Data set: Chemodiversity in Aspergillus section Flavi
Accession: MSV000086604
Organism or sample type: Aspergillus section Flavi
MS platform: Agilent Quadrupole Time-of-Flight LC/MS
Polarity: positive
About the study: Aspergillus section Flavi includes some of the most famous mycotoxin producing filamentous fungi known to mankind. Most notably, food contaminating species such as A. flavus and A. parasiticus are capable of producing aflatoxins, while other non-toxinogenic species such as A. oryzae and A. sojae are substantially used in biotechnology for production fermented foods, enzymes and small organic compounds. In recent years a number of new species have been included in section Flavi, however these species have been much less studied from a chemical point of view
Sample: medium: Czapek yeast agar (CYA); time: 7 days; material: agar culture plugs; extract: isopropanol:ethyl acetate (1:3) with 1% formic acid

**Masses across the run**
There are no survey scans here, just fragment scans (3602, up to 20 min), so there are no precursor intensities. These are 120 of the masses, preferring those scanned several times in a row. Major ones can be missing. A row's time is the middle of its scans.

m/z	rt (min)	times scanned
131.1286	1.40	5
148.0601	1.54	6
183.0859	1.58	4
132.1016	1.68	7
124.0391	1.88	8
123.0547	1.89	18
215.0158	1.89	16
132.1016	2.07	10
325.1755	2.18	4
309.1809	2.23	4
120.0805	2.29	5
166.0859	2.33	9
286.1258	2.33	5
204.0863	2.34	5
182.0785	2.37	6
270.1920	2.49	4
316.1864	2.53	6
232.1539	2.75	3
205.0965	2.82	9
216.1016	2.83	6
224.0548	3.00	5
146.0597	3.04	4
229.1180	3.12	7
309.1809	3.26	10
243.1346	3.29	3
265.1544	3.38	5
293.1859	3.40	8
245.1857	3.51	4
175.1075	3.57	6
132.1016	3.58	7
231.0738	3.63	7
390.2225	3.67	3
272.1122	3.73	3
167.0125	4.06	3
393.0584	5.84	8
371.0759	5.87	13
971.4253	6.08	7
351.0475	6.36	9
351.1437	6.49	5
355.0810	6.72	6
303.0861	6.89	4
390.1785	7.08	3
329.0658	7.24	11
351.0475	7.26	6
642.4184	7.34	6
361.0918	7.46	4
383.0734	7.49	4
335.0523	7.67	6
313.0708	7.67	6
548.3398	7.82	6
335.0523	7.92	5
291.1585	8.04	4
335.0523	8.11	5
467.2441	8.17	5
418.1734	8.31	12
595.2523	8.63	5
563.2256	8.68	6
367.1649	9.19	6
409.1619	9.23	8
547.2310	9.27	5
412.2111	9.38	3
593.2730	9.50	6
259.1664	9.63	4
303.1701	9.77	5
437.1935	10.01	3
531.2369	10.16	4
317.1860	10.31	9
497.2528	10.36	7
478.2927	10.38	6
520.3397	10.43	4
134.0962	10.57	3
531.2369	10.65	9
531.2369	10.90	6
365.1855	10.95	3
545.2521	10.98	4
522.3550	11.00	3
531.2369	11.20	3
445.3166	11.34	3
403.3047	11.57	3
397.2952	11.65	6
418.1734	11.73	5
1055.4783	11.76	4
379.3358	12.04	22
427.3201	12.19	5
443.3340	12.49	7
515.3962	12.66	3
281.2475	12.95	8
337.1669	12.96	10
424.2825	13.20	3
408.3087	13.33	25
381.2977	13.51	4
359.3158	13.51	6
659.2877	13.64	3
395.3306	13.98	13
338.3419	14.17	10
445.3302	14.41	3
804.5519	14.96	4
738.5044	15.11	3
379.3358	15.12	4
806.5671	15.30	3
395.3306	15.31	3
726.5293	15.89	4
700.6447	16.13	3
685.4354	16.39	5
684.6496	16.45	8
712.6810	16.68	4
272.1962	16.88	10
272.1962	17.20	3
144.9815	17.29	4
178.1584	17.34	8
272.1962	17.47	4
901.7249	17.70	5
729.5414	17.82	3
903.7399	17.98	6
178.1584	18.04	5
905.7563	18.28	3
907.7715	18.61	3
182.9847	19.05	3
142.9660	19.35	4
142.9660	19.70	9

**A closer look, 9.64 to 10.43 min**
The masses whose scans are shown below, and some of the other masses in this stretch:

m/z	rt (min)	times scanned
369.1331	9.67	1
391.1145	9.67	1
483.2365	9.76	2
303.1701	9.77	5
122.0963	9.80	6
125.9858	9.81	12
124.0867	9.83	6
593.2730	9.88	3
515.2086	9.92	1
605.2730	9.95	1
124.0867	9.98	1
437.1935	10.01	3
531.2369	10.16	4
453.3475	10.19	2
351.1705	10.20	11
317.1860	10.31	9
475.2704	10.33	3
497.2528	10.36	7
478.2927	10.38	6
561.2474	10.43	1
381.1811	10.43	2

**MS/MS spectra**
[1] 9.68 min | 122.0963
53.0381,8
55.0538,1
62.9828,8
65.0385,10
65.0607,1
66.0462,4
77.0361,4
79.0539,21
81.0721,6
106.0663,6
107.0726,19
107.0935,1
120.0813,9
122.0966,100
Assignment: The ion is C8H12N+.
Fragment ions: m/z 122.0966 precursor | m/z 107.0726 C7H9N+• | m/z 79.0539 C6H7+ (loss of C2H5N) | m/z 65.0385 C5H5+ (loss of C3H7N) | m/z 55.0538 C4H7+ (loss of C4H5N) | m/z 53.0381 C4H5+ (loss of C4H7N)

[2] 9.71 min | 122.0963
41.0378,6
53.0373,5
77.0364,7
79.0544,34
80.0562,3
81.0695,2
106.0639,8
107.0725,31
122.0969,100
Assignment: Likely formula C8H11N ([M+H]+, ion C8H12N+).
Fragment ions: m/z 122.0969 precursor | m/z 107.0725 C7H9N+• | m/z 106.0639 C7H8N+ (loss of CH4) | m/z 81.0695 C6H9+ (loss of C2H3N) | m/z 79.0544 C6H7+ (loss of C2H5N) | m/z 41.0378 C3H5+ (loss of C5H7N)
Ranked candidates for C8H11N [M+H]+: 2,4,6-Trimethylpyridine, Cc1cc(C)nc(C)c1, p=0.48 | 2,3,6-trimethylpyridine, Cc1ccc(C)c(C)n1, p=0.06 | not listed, p=0.46

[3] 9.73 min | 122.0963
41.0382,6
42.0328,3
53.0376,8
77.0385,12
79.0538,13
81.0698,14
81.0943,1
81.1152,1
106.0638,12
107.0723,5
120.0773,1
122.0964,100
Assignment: The ion is C8H12N+. Class: Pyridines and derivatives.
Fragment ions: m/z 122.0964 precursor | m/z 107.0723 C7H9N+• | m/z 81.0698 C6H9+ (loss of C2H3N) | m/z 79.0538 C6H7+ (loss of C2H5N) | m/z 77.0385 C6H5+ (loss of C2H7N) | m/z 53.0376 C4H5+ (loss of C4H7N) | m/z 42.0328 C2H4N+ (loss of C6H8) | m/z 41.0382 C3H5+ (loss of C5H7N)

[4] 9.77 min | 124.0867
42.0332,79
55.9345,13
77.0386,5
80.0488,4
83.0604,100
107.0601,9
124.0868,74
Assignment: The ion is C6H10N3+.
Fragment ions: m/z 124.0868 precursor | m/z 107.0601 C6H7N2+ (loss of NH3) | m/z 83.0604 C4H7N2+ (loss of C2H3N) | m/z 80.0488 C5H6N+ (loss of CH4N2) | m/z 42.0332 C2H4N+ (loss of C4H6N2)

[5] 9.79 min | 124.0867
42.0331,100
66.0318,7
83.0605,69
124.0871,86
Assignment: The ion is C6H10N3+.
Fragment ions: m/z 124.0871 precursor | m/z 83.0605 C4H7N2+ (loss of C2H3N) | m/z 42.0331 C2H4N+ (loss of C4H6N2)

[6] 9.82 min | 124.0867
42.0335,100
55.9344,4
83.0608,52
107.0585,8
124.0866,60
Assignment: The ion is C6H10N3+.
Fragment ions: m/z 124.0866 precursor | m/z 83.0608 C4H7N2+ (loss of C2H3N) | m/z 42.0335 C2H4N+ (loss of C4H6N2)

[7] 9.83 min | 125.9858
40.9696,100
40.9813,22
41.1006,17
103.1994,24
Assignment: Reads as inorganic or metal-containing ion. A better scan would help confirm this.

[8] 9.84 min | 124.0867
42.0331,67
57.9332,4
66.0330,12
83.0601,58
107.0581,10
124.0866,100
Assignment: The ion is C6H10N3+.
Fragment ions: m/z 124.0866 precursor | m/z 83.0601 C4H7N2+ (loss of C2H3N) | m/z 66.0330 C4H4N+ (loss of C2H6N2) | m/z 42.0331 C2H4N+ (loss of C4H6N2)

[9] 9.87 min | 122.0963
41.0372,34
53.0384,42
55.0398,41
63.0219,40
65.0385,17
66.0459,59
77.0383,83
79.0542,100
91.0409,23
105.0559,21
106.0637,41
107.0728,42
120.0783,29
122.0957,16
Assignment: Likely formula C8H11N ([M+H]+, ion C8H12N+).
Fragment ions: m/z 122.0957 precursor | m/z 107.0728 C7H9N+• | m/z 79.0542 C6H7+ (loss of C2H5N) | m/z 77.0383 C6H5+ (loss of C2H7N) | m/z 65.0385 C5H5+ (loss of C3H7N) | m/z 63.0219 C5H3+ (loss of C3H9N) | m/z 53.0384 C4H5+ (loss of C4H7N)
Ranked candidates for C8H11N [M+H]+: 2,4,6-Trimethylpyridine, Cc1cc(C)nc(C)c1, p=0.28 | 2,3,6-trimethylpyridine, Cc1ccc(C)c(C)n1, p=0.06 | 2,3,5-Trimethylpyridine, Cc1cnc(C)c(C)c1, p=0.04 | not listed, p=0.62

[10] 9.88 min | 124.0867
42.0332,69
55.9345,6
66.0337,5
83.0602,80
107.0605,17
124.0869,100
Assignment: The ion is C6H10N3+.
Fragment ions: m/z 124.0869 precursor | m/z 107.0605 C6H7N2+ (loss of NH3) | m/z 83.0602 C4H7N2+ (loss of C2H3N) | m/z 66.0337 C4H4N+ (loss of C2H6N2) | m/z 42.0332 C2H4N+ (loss of C4H6N2)

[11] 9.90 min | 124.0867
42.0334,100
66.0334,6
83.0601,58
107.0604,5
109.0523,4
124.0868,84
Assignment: The ion is C6H10N3+.
Fragment ions: m/z 124.0868 precursor | m/z 107.0604 C6H7N2+ (loss of NH3) | m/z 83.0601 C4H7N2+ (loss of C2H3N) | m/z 66.0334 C4H4N+ (loss of C2H6N2) | m/z 42.0334 C2H4N+ (loss of C4H6N2)

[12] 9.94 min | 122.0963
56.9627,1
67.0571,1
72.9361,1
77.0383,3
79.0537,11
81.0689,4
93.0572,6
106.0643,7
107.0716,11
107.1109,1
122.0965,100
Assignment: The ion is C8H12N+.
Fragment ions: m/z 122.0965 precursor | m/z 106.0643 C7H8N+ (loss of CH4) | m/z 93.0572 C6H7N+• | m/z 81.0689 C6H9+ (loss of C2H3N) | m/z 79.0537 C6H7+ (loss of C2H5N) | m/z 77.0383 C6H5+ (loss of C2H7N)

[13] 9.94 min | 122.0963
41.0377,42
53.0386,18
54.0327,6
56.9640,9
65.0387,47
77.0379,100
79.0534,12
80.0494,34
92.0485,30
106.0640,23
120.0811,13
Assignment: Likely formula C8H11N ([M+H]+, ion C8H12N+).
Fragment ions: m/z 106.0640 C7H8N+ (loss of CH4) | m/z 92.0485 C6H6N+ (loss of C2H6) | m/z 80.0494 C5H6N+ (loss of C3H6) | m/z 79.0534 C6H7+ (loss of C2H5N) | m/z 77.0379 C6H5+ (loss of C2H7N) | m/z 65.0387 C5H5+ (loss of C3H7N) | m/z 54.0327 C3H4N+ (loss of C5H8) | m/z 53.0386 C4H5+ (loss of C4H7N) | m/z 41.0377 C3H5+ (loss of C5H7N)
Ranked candidates for C8H11N [M+H]+: 2,4,6-Trimethylpyridine, Cc1cc(C)nc(C)c1, p=0.28 | 2,3,6-trimethylpyridine, Cc1ccc(C)c(C)n1, p=0.06 | 2,3,5-Trimethylpyridine, Cc1cnc(C)c(C)c1, p=0.04 | not listed, p=0.62

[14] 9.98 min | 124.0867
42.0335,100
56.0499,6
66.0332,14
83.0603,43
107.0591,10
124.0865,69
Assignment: The ion is C6H10N3+.
Fragment ions: m/z 124.0865 precursor | m/z 107.0591 C6H7N2+ (loss of NH3) | m/z 83.0603 C4H7N2+ (loss of C2H3N) | m/z 66.0332 C4H4N+ (loss of C2H6N2) | m/z 56.0499 C3H6N+ (loss of C3H4N2) | m/z 42.0335 C2H4N+ (loss of C4H6N2)

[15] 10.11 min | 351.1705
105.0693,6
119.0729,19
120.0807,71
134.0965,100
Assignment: Ranked ion formulas (unconfirmed): C21H23N2O3+, score 0.75. The first would be C21H22N2O3 as [M+H]+. If C21H23N2O3+: fragments: 134.0965 C9H12N+, 120.0807 C8H10N+, 105.0693 C8H9+. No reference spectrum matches.

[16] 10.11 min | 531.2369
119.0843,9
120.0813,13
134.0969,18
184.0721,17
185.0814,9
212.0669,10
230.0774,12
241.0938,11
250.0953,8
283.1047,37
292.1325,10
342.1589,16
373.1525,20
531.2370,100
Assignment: Low-mass fragments fit 134.0969 C9H12N+, 120.0813 C8H10N+. Formula: undetermined. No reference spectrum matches.

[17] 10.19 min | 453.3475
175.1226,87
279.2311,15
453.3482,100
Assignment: Tentative composition C29H45N2O2+.
Fragment ions: m/z 453.3482 precursor | m/z 279.2311 C18H31O2+ | m/z 175.1226 C11H15N2+

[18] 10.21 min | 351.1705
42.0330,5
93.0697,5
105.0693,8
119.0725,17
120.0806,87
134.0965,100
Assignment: Ranked ion formulas (unconfirmed): C21H23N2O3+, score 0.72. The first would be C21H22N2O3 as [M+H]+. If C21H23N2O3+: assigned product ions: 134.0965 C9H12N+, 120.0806 C8H10N+, 105.0693 C8H9+, 93.0697 C7H9+, 42.0330 C2H4N+. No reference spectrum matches.

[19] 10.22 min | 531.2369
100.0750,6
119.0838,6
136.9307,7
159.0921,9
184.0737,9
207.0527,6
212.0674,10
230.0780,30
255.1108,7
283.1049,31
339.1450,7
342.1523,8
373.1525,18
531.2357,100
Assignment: Tentative composition C31H32N4NaO3+. A better scan would help confirm this.
Fragment ions: m/z 531.2357 precursor | m/z 283.1049 C14H16N2NaO3+ | m/z 230.0780 C11H13NNaO3+ | m/z 212.0674 C11H11NNaO2+ | m/z 207.0527 C11H8N2NaO+ | m/z 159.0921 C10H11N2+ | m/z 100.0750 C5H10NO+
Ranked candidates for C31H32N4O3 [M+Na]+: Miyakamide A1, CC(=O)NC(Cc1ccccc1)C(=O)N(C)C(Cc1ccccc1)C(=O)NC=Cc1c[nH]c2ccccc12, p=0.30 | not listed, p=0.70

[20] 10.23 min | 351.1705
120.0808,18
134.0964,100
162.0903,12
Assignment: Ranked ion formulas (unconfirmed): C21H23N2O3+, score 0.63. The first would be C21H22N2O3 as [M+H]+. If C21H23N2O3+: fragment formulas: 162.0903 C10H12NO+, 134.0964 C9H12N+, 120.0808 C8H10N+. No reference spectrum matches.

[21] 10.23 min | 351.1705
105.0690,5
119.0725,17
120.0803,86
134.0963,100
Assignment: Ranked ion formulas (unconfirmed): C21H23N2O3+, score 0.71. The first would be C21H22N2O3 as [M+H]+. If C21H23N2O3+: peaks explained: 134.0963 C9H12N+, 120.0803 C8H10N+, 105.0690 C8H9+. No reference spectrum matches.

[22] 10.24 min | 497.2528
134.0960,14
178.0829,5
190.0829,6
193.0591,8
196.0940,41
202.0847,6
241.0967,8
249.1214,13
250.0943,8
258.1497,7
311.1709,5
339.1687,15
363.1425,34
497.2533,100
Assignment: [M+Na]+ of C28H34N4O3; a weak lead is Aspergillamide B, CC(=O)NC(CC(C)C)C(=O)N(C)C(Cc1ccccc1)C(=O)NC=Cc1c[nH]c2ccccc12 or something close to it.
Fragment ions: m/z 497.2533 precursor | m/z 311.1709 C17H24N2NaO2+ | m/z 250.0943 C13H13N3NaO+ | m/z 241.0967 C14H13N2O2+ | m/z 196.0940 C8H15NNaO3+ | m/z 190.0829 C9H13NNaO2+ | m/z 178.0829 C8H13NNaO2+ | m/z 134.0960 C9H12N+

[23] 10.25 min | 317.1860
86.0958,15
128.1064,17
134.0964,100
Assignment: Tentative composition C18H25N2O3+. Possibly formed in the source.
Fragment ions: m/z 134.0964 C9H12N+ | m/z 128.1064 C7H14NO+ | m/z 86.0958 C5H12N+

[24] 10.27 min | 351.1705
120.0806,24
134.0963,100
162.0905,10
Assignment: Low-mass fragments fit 134.0963 C9H12N+, 120.0806 C8H10N+. Formula: undetermined. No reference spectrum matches.

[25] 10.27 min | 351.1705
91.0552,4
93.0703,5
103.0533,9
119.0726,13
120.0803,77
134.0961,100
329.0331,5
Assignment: Ranked ion formulas (unconfirmed): C21H23N2O3+, score 0.67. The first would be C21H22N2O3 as [M+H]+. If C21H23N2O3+: fragment formulas: 134.0961 C9H12N+, 120.0803 C8H10N+, 103.0533 C8H7+, 93.0703 C7H9+. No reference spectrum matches.

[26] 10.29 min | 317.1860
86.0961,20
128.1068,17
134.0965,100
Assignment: Tentative composition C18H25N2O3+. Possibly formed in the source.
Fragment ions: m/z 134.0965 C9H12N+ | m/z 128.1068 C7H14NO+ | m/z 86.0961 C5H12N+

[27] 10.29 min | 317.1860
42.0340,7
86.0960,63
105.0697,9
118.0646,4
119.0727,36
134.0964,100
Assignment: Tentative composition C18H25N2O3+. A better scan would help confirm this.
Fragment ions: m/z 134.0964 C9H12N+ | m/z 119.0727 C8H9N+• | m/z 118.0646 C8H8N+ | m/z 105.0697 C8H9+ | m/z 86.0960 C5H12N+ | m/z 42.0340 C2H4N+
Ranked candidates for C18H26N2O4 [M+H-H2O]+: Simplicilliumtide H, CCC(C)C(NC(C)=O)C(=O)N(C)C(Cc1ccccc1)C(=O)O, p=0.28 | CC(=O)NC(CC(C)C)C(=O)N(C)C(Cc1ccccc1)C(=O)O (in silico), p=0.04 | not listed, p=0.68

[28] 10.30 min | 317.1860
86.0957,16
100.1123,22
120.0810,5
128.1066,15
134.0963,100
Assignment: Tentative composition C18H25N2O3+. A better scan would help confirm this.
Fragment ions: m/z 134.0963 C9H12N+ | m/z 128.1066 C7H14NO+ | m/z 120.0810 C8H10N+ | m/z 100.1123 C6H14N+ | m/z 86.0957 C5H12N+
Ranked candidates for C18H26N2O4 [M+H-H2O]+: Simplicilliumtide H, CCC(C)C(NC(C)=O)C(=O)N(C)C(Cc1ccccc1)C(=O)O, p=0.28 | CC(=O)NC(CC(C)C)C(=O)N(C)C(Cc1ccccc1)C(=O)O (in silico), p=0.04 | not listed, p=0.68

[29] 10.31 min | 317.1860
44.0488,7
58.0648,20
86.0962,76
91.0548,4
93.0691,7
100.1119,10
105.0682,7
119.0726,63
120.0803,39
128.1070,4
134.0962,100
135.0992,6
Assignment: Tentative composition C18H25N2O3+. A better scan would help confirm this.
Fragment ions: m/z 134.0962 C9H12N+ | m/z 128.1070 C7H14NO+ | m/z 120.0803 C8H10N+ | m/z 119.0726 C8H9N+• | m/z 100.1119 C6H14N+ | m/z 93.0691 C7H9+ | m/z 91.0548 C7H7+ | m/z 86.0962 C5H12N+ | m/z 58.0648 C3H8N+ | m/z 44.0488 C2H6N+
Ranked candidates for C18H26N2O4 [M+H-H2O]+: Simplicilliumtide H, CCC(C)C(NC(C)=O)C(=O)N(C)C(Cc1ccccc1)C(=O)O, p=0.28 | CC(=O)NC(CC(C)C)C(=O)N(C)C(Cc1ccccc1)C(=O)O (in silico), p=0.04 | not listed, p=0.68

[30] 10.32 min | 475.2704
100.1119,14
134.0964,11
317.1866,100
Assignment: Elutes with scan 22, and together they fit one molecule, C28H34N4O3, as [M+Na]+ there and [M+H]+ here. [M+H]+ of C28H34N4O3; a weak lead is Aspergillamide B, CC(=O)NC(CC(C)C)C(=O)N(C)C(Cc1ccccc1)C(=O)NC=Cc1c[nH]c2ccccc12 or something close to it.
Fragment ions: m/z 317.1866 C18H25N2O3+ | m/z 134.0964 C9H12N+ | m/z 100.1119 C6H14N+

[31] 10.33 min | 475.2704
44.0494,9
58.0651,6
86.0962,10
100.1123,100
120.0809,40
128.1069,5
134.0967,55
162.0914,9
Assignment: Appears at about the same time as scan 22, and together they fit one molecule, C28H34N4O3, as [M+Na]+ there and [M+H]+ here. That would make the ion C28H35N4O3+.
Fragment ions: m/z 162.0914 C10H12NO+ | m/z 134.0967 C9H12N+ | m/z 128.1069 C7H14NO+ | m/z 120.0809 C8H10N+ | m/z 100.1123 C6H14N+ | m/z 86.0962 C5H12N+ | m/z 58.0651 C3H8N+ | m/z 44.0494 C2H6N+

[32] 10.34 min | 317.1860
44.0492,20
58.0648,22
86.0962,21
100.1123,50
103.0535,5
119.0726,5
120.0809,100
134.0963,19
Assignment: Tentative composition C18H25N2O3+. A better scan would help confirm this.
Fragment ions: m/z 134.0963 C9H12N+ | m/z 120.0809 C8H10N+ | m/z 103.0535 C8H7+ | m/z 100.1123 C6H14N+ | m/z 86.0962 C5H12N+ | m/z 58.0648 C3H8N+ | m/z 44.0492 C2H6N+
Ranked candidates for C18H26N2O4 [M+H-H2O]+: Simplicilliumtide H, CCC(C)C(NC(C)=O)C(=O)N(C)C(Cc1ccccc1)C(=O)O, p=0.28 | CC(=O)NC(CC(C)C)C(=O)N(C)C(Cc1ccccc1)C(=O)O (in silico), p=0.04 | not listed, p=0.68

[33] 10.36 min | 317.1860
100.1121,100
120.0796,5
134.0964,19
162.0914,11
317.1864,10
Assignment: Tentative composition C18H25N2O3+. A better scan would help confirm this.
Fragment ions: m/z 317.1864 precursor | m/z 162.0914 C10H12NO+ | m/z 134.0964 C9H12N+ | m/z 120.0796 C8H10N+ | m/z 100.1121 C6H14N+
Ranked candidates for C18H26N2O4 [M+H-H2O]+: Simplicilliumtide H, CCC(C)C(NC(C)=O)C(=O)N(C)C(Cc1ccccc1)C(=O)O, p=0.28 | CC(=O)NC(CC(C)C)C(=O)N(C)C(Cc1ccccc1)C(=O)O (in silico), p=0.04 | not listed, p=0.68

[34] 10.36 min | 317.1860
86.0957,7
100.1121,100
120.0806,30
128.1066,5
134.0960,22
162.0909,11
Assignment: Tentative composition C18H25N2O3+. A better scan would help confirm this.
Fragment ions: m/z 162.0909 C10H12NO+ | m/z 134.0960 C9H12N+ | m/z 128.1066 C7H14NO+ | m/z 120.0806 C8H10N+ | m/z 100.1121 C6H14N+ | m/z 86.0957 C5H12N+
Ranked candidates for C18H26N2O4 [M+H-H2O]+: Simplicilliumtide H, CCC(C)C(NC(C)=O)C(=O)N(C)C(Cc1ccccc1)C(=O)O, p=0.28 | CC(=O)NC(CC(C)C)C(=O)N(C)C(Cc1ccccc1)C(=O)O (in silico), p=0.04 | not listed, p=0.68

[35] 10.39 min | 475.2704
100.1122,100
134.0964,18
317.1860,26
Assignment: Appears at about the same time as scan 22, and the two masses fit one molecule, C28H34N4O3, as [M+Na]+ there and [M+H]+ here. The ion is then C28H35N4O3+.
Fragment ions: m/z 317.1860 C18H25N2O3+ | m/z 134.0964 C9H12N+ | m/z 100.1122 C6H14N+
Ranked candidates for C28H34N4O3 [M+H]+: CC(=O)NC(Cc1ccccc1)C(=O)N(C)C(CC(C)C)C(=O)NC=Cc1c[nH]c2ccccc12 (in silico), p=0.18 | not listed, p=0.82

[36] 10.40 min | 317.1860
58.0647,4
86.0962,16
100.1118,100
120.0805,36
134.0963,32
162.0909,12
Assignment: Tentative composition C18H25N2O3+. A better scan would help confirm this.
Fragment ions: m/z 162.0909 C10H12NO+ | m/z 134.0963 C9H12N+ | m/z 120.0805 C8H10N+ | m/z 100.1118 C6H14N+ | m/z 86.0962 C5H12N+ | m/z 58.0647 C3H8N+

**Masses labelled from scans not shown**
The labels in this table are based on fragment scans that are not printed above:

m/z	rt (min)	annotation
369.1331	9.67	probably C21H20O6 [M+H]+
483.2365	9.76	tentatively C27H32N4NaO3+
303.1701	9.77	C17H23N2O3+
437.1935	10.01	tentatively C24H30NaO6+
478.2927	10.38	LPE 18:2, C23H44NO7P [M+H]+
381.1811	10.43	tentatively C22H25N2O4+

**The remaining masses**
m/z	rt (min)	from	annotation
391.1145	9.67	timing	probably [M+Na]+ of the molecule that gives 369.1331 (C21H20O6)
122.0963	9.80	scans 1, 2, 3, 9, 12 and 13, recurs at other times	probably C8H11N [M+H]+ (perhaps background, or a peak's tail)
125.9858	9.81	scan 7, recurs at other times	probably an inorganic or metal-containing ion (perhaps background, or a peak's tail)
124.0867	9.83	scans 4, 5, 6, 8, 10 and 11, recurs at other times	C6H10N3+ (perhaps background, or a peak's tail)
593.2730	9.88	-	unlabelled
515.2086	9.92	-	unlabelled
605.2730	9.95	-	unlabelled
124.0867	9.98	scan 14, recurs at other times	C6H10N3+ (perhaps background, or a peak's tail)
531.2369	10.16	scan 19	tentatively C31H32N4NaO3+
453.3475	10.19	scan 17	tentatively C29H45N2O2+
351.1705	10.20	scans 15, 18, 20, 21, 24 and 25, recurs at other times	unlabelled (perhaps background, or a peak's tail)
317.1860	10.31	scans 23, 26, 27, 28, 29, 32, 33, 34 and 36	tentatively C18H25N2O3+
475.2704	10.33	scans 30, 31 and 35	tentatively Aspergillamide B or an isomer, C28H34N4O3 [M+H]+
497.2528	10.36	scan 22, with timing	probably [M+Na]+ of the molecule that gives 475.2704 (tentatively Aspergillamide B or an isomer)
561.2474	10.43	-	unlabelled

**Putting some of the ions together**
- At 9.67 min, 2 masses probably come from one molecule, C21H20O6: 369.1331 [M+H]+ and 391.1145 [M+Na]+.
- At 10.33 min, 2 masses probably come from one molecule, tentatively Aspergillamide B or an isomer (C28H34N4O3): 475.2704 [M+H]+ and 497.2528 [M+Na]+.